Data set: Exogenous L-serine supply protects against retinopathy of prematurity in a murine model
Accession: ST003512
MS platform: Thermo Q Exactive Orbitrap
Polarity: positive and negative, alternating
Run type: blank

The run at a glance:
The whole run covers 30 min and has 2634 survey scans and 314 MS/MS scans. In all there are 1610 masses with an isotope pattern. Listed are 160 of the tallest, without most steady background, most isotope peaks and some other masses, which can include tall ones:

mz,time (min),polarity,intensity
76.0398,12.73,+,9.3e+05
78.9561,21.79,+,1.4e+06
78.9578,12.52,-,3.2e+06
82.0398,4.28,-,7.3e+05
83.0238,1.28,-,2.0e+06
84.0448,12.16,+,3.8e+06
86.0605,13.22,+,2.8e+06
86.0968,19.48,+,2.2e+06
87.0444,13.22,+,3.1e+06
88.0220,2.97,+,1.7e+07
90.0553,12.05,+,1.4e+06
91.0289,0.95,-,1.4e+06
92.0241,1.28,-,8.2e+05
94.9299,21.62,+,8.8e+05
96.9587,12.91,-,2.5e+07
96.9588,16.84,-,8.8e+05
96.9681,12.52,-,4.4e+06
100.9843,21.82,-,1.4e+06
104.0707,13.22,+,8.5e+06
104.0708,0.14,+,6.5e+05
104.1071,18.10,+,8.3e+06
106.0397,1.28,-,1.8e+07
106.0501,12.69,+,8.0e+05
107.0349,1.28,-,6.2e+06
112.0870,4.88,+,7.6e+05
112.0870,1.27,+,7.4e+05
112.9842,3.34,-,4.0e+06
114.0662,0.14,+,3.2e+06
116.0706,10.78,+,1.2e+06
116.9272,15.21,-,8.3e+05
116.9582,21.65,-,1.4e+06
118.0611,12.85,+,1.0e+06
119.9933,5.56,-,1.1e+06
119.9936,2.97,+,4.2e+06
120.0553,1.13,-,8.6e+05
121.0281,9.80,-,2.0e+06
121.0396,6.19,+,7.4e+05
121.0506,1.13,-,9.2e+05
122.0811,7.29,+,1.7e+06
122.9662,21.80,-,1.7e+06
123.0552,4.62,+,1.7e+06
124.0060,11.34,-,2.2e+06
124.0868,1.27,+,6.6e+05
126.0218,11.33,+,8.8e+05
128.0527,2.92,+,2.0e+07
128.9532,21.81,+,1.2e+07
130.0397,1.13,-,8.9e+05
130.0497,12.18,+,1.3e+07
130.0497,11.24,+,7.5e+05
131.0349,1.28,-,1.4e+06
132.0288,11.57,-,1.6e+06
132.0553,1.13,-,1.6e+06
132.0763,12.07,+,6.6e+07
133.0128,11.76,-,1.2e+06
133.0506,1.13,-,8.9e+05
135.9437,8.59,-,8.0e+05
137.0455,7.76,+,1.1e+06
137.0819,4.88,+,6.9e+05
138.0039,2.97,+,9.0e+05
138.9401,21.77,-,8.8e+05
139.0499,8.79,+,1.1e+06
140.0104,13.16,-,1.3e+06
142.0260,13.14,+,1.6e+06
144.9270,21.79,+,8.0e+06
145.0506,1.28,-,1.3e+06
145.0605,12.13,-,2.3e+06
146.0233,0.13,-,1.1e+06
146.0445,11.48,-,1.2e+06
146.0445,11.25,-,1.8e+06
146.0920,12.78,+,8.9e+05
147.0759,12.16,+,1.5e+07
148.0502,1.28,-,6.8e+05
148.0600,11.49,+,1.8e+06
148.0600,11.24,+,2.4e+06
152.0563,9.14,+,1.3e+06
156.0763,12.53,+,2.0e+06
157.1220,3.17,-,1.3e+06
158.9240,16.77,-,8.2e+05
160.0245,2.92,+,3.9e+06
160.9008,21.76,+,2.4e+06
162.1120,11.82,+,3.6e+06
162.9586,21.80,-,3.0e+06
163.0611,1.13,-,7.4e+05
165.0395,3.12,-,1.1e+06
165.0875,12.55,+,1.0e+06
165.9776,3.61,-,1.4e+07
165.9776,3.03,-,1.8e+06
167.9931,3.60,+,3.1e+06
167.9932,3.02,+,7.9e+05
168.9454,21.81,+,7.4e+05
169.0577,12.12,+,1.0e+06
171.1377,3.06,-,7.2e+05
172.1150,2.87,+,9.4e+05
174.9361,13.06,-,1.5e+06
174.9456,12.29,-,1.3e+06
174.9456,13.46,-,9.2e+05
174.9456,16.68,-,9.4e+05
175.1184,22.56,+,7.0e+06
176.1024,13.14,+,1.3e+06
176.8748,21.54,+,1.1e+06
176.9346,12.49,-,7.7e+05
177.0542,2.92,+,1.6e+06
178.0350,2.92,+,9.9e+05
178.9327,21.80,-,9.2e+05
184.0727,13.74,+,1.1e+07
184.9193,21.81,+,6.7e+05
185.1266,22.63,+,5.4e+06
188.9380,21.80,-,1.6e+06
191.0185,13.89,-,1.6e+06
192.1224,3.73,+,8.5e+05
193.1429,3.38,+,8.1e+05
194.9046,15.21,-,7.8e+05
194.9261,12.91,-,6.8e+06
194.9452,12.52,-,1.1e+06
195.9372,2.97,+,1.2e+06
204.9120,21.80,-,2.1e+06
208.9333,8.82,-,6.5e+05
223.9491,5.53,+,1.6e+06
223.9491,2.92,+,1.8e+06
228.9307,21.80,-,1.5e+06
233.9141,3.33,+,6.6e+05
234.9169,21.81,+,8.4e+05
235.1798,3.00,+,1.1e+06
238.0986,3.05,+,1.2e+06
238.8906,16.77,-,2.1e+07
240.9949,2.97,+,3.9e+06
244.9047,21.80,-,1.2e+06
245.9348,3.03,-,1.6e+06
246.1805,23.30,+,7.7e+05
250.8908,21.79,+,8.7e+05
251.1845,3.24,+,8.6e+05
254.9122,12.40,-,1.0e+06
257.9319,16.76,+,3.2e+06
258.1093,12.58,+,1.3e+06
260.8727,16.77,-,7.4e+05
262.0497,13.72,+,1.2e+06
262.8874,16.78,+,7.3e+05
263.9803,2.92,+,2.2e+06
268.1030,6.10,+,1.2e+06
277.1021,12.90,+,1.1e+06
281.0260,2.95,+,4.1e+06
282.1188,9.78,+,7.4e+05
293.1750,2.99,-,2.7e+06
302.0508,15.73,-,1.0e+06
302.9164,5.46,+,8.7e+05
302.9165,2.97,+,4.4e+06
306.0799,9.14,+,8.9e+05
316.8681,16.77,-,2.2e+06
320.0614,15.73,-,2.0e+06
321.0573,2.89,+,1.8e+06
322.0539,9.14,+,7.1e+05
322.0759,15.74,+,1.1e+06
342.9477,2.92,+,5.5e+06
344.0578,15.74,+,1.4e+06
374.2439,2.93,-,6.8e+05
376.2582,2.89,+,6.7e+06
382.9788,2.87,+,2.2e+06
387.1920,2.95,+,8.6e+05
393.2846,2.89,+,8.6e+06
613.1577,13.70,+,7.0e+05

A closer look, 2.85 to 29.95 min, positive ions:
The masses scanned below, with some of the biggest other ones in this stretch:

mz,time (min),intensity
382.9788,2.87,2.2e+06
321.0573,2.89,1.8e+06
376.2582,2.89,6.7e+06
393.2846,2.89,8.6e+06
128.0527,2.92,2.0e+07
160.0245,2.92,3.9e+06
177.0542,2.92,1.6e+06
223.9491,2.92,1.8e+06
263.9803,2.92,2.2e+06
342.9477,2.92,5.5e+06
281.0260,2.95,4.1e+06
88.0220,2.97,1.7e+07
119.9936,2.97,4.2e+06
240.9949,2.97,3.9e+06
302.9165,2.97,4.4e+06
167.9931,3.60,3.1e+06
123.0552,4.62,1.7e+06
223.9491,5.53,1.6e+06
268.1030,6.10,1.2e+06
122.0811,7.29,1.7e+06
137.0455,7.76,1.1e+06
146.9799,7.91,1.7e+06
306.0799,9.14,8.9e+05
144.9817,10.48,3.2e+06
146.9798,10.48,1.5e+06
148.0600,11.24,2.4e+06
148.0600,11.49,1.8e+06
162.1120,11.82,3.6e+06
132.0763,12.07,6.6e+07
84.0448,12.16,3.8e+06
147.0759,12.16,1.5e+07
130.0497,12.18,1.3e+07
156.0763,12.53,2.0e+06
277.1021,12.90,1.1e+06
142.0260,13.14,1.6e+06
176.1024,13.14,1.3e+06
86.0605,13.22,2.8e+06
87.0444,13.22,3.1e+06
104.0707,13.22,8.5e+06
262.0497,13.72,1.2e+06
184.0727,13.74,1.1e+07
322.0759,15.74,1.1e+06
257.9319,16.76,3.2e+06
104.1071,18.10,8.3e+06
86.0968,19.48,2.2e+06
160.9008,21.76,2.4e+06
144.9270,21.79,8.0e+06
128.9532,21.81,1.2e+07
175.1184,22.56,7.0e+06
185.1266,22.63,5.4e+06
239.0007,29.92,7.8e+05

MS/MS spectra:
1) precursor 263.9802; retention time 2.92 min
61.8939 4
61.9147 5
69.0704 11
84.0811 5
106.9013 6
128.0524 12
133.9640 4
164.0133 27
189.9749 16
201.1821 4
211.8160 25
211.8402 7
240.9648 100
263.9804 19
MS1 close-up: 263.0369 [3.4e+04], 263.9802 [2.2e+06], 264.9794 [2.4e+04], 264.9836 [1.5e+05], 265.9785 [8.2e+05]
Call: Formula: undetermined. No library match.

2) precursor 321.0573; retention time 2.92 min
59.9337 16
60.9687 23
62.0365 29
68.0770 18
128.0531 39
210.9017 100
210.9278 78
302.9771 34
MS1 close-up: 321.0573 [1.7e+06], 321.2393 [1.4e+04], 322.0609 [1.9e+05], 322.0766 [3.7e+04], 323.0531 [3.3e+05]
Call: Likely inorganic or metal-containing ion.

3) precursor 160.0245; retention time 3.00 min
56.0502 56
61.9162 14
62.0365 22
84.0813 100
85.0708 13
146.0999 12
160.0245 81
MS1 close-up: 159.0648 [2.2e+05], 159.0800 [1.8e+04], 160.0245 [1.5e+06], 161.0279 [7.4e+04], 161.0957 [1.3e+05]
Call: Ranked ion formulas (unconfirmed): C6H10NS2+, score 0.61. If right, neutral C6H9NS2, [M+H]+. Under C6H10NS2+: fragments: 84.0813 C5H10N+, 56.0502 C3H6N+. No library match.

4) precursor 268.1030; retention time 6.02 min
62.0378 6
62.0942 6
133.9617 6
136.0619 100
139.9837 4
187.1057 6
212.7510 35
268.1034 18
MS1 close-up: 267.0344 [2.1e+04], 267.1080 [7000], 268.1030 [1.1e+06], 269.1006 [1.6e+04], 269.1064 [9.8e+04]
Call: Ion formula probably C10H14N5O4+.
Ranked candidates for C10H13N5O4 [M+H]+:
  2-(6-aminopurin-9-yl)-5-methoxyoxolane-3,4-diol, COC1OC(n2cnc3c(N)ncnc32)C(O)C1O: 11%
  2-(hydroxymethyl)-5-(2-imino-1H-purin-9-yl)oxolane-3,4-diol, N=c1nc2c(c[nH]1)ncn2C1OC(CO)C(O)C1O: 7%
  Adenosine, Nc1ncnc2c1ncn2C1OC(CO)C(O)C1O: 6%
  something else: 76%
Peak assignments:
  m/z 136.0619 C5H6N5+
  m/z 268.1034 C10H14N5O4+ (precursor)

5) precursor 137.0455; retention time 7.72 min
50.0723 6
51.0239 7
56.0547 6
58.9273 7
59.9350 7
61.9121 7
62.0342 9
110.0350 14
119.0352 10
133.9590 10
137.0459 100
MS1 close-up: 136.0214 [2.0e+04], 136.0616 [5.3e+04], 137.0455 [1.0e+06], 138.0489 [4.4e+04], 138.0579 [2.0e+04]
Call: [M+H]+ of C5H4N4O; best candidate, uncertain: Allopurinol, Oc1ncnc2n[nH]cc12.

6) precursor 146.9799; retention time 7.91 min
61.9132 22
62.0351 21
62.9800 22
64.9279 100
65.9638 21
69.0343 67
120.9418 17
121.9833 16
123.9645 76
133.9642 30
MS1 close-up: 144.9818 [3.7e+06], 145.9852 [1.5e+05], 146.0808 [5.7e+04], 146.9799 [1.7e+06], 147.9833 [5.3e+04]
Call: Likely inorganic or metal-containing ion.

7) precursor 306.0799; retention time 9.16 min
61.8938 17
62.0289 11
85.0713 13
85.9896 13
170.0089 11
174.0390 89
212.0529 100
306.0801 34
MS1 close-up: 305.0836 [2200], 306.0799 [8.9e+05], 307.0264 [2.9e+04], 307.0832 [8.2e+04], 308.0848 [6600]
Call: Likely formula C10H13N5O5 ([M+Na]+, ion C10H13N5NaO5+). Class: Purine nucleosides. This ion alone may not settle the call.
Peak assignments:
  m/z 170.0089 C6H4NO5+
  m/z 174.0390 C5H5N5NaO+
  m/z 212.0529 C7H11NNaO5+ (loss of C3H2N4)
  m/z 306.0801 C10H13N5NaO5+ (precursor)

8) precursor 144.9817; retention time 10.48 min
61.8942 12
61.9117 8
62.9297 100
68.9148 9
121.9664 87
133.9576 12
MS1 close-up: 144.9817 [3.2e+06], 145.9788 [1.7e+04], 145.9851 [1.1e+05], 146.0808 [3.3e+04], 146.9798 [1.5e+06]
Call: Likely inorganic or metal-containing ion.

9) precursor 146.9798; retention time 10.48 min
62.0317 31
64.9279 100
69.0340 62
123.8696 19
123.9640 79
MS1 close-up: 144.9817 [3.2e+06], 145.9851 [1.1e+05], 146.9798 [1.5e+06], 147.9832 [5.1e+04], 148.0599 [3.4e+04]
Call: Likely inorganic or metal-containing ion.

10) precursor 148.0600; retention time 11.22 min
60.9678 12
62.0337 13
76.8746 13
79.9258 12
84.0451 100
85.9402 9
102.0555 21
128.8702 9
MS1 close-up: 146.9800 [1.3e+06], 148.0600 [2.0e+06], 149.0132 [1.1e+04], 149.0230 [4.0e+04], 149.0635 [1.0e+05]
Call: Composition C5H10NO4+; not identified further. This ion alone may not settle the call.
Peak assignments:
  m/z 84.0451 C4H6NO+ (loss of CH2O2 + H2O)
  m/z 102.0555 C4H8NO2+ (loss of CH2O2)

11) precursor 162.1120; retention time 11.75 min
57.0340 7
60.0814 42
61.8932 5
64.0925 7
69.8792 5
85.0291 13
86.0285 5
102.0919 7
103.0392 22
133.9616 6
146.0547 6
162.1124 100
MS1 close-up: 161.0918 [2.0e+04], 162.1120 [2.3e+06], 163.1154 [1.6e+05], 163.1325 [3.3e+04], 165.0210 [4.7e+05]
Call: Composition C7H16NO3+; not identified further.
Peak assignments:
  m/z 57.0340 C3H5O+
  m/z 60.0814 C3H10N+
  m/z 85.0291 C4H5O2+
  m/z 102.0919 C5H12NO+ (loss of C2H4O2)
  m/z 103.0392 C4H7O3+ (loss of C3H9N)
  m/z 162.1124 C7H16NO3+ (precursor)

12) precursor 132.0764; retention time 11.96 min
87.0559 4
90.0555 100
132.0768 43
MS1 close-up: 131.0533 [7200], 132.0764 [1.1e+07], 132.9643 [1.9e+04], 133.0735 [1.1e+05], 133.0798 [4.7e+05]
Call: Likely Creatine, CN(CC(=O)O)C(=N)N (C4H9N3O2, [M+H]+). Class: Carboxylic acids and derivatives.
Ranked candidates for C4H9N3O2 [M+H]+:
  Creatine, CN(CC(=O)O)C(=N)N: 84%
  something else: 16%
Peak assignments:
  m/z 87.0559 C3H7N2O+ (loss of CH3NO)
  m/z 90.0555 C3H8NO2+ (loss of CH2N2)
  m/z 132.0768 C4H10N3O2+ (precursor)

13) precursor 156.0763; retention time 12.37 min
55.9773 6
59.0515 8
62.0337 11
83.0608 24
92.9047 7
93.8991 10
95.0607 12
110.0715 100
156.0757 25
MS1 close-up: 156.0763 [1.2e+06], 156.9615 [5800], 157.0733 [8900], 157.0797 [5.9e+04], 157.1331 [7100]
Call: Best structure, with high confidence: histidine, NC(Cc1c[nH]cn1)C(=O)O (C6H9N3O2, [M+H]+).
Ranked candidates for C6H9N3O2 [M+H]+:
  histidine, NC(Cc1c[nH]cn1)C(=O)O: 91%
  something else: 9%
Peak assignments:
  m/z 83.0608 C4H7N2+ from *Cc1c[nH]cn1
  m/z 95.0607 C5H7N2+ (loss of CH3NO2)
  m/z 110.0715 C5H8N3+ histidine immonium
  m/z 156.0757 C6H10N3O2+ (precursor)

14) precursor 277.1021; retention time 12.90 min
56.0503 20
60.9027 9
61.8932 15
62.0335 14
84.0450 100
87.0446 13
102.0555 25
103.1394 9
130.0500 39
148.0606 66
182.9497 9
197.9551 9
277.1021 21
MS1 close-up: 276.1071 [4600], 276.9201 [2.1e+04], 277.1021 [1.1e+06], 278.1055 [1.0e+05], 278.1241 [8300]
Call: Tentatively Glu-glu, NC(CCC(=O)O)C(=O)NC(CCC(=O)O)C(=O)O or a related isomer (C10H16N2O7, [M+H]+). Class: Carboxylic acids and derivatives.
Peak assignments:
  m/z 56.0503 C3H6N+
  m/z 84.0450 C4H6NO+
  m/z 87.0446 C4H7O2+
  m/z 102.0555 C4H8NO2+
  m/z 130.0500 C5H8NO3+
  m/z 148.0606 C5H10NO4+
  m/z 277.1021 C10H17N2O7+ (precursor)

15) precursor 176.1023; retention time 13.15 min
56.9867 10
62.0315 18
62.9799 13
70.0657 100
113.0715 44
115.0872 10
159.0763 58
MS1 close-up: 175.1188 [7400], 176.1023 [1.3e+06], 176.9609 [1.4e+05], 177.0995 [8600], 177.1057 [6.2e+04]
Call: Best structure, with high confidence: Citrulline, NC(=O)NCCCC(N)C(=O)O (C6H13N3O3, [M+H]+).
Ranked candidates for C6H13N3O3 [M+H]+:
  Citrulline, NC(=O)NCCCC(N)C(=O)O: 93%
  something else: 7%
Peak assignments:
  m/z 70.0657 C4H8N+
  m/z 113.0715 C5H9N2O+ (loss of CH5NO2)
  m/z 115.0872 C5H11N2O+ (loss of CH3NO2)
  m/z 159.0763 C6H11N2O3+ (loss of NH3)

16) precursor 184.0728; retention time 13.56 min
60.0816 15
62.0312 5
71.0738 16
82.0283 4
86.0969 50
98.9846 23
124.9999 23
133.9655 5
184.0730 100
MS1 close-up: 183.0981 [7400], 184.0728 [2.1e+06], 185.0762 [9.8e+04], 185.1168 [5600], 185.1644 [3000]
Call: Composition C5H15NO4P+; not identified further.
Peak assignments:
  m/z 60.0816 C3H10N+
  m/z 82.0283 C4H4NO+
  m/z 86.0969 C5H12N+ (loss of H3PO4)
  m/z 98.9846 H4O4P+ (loss of C5H11N)
  m/z 124.9999 C2H6O4P+ (loss of C3H9N)
  m/z 184.0730 C5H15NO4P+ (precursor)

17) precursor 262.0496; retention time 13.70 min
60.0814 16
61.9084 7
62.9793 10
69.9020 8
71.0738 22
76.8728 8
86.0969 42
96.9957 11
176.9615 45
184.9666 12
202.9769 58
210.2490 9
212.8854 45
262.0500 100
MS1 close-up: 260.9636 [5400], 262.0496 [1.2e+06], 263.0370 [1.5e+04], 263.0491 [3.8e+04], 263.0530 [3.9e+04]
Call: Precursor loses C3H9N to 202.9769. Formula: undetermined. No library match.

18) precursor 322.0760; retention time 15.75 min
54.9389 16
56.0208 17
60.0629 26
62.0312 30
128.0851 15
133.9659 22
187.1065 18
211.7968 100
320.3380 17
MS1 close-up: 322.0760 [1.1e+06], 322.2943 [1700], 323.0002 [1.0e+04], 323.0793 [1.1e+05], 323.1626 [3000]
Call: Ion formula probably C11H16NO10+. This ion alone may not settle the call. Much of the strong signal is not assigned to this ion.

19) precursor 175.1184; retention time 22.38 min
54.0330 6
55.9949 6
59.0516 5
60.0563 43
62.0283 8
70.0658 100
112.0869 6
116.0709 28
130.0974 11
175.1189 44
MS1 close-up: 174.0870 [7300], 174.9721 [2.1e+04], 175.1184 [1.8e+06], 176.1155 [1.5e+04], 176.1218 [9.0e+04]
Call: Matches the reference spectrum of Arginine. Formula C6H14N4O2, ion [M+H]+, structure N=C(N)NCCCC(N)C(=O)O. Class: Organic acids and derivatives > Carboxylic acids and derivatives.
Peak assignments:
  m/z 70.0658 C4H8N+
  m/z 112.0869 C5H10N3+ (loss of CH5NO2)
  m/z 116.0709 C5H10NO2+ from *CCCC(N)C(=O)O
  m/z 130.0974 C5H12N3O+ (loss of CH3NO)
  m/z 175.1189 C6H15N4O2+ (precursor)

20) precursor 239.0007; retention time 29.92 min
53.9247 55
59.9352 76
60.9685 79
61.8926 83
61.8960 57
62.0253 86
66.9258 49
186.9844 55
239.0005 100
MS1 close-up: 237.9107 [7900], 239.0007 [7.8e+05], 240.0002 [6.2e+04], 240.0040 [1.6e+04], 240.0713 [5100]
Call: Likely inorganic or metal-containing ion.

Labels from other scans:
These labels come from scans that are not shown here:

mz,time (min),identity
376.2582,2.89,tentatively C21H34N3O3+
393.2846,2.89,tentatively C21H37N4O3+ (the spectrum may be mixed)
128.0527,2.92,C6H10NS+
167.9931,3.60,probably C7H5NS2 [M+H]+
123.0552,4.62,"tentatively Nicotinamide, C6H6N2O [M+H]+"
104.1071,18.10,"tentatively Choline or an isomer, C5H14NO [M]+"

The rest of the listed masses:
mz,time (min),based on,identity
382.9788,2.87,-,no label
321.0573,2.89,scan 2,probably an inorganic or metal-containing ion
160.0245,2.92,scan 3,no label
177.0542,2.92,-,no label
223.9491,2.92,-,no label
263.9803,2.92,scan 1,no label
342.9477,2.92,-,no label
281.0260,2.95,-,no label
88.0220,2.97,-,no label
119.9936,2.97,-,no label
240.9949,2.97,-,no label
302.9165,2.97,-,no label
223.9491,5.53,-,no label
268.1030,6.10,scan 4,tentatively C10H14N5O4+
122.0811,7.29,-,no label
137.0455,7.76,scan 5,"tentatively Allopurinol, C5H4N4O [M+H]+"
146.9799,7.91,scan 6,probably an inorganic or metal-containing ion
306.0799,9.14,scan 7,probably C10H13N5O5 [M+Na]+
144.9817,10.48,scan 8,probably an inorganic or metal-containing ion
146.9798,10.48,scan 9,probably an inorganic or metal-containing ion
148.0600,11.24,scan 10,probably C5H10NO4+
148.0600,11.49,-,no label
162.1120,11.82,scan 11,C7H16NO3+
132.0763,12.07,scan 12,"likely Creatine, C4H9N3O2 [M+H]+"
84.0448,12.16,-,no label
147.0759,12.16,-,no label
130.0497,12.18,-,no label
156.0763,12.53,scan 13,"histidine, C6H9N3O2 [M+H]+"
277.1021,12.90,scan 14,"tentatively Glu-glu or an isomer, C10H16N2O7 [M+H]+"
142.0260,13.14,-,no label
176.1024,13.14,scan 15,"Citrulline, C6H13N3O3 [M+H]+"
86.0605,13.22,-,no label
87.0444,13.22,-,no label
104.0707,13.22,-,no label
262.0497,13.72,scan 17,no label
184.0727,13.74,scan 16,C5H15NO4P+
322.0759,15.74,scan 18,tentatively C11H16NO10+ (the spectrum may be mixed)
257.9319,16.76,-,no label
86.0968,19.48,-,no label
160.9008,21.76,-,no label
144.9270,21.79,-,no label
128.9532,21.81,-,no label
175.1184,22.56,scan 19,"putatively Arginine, C6H14N4O2 [M+H]+"
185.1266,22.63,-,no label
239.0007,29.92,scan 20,probably an inorganic or metal-containing ion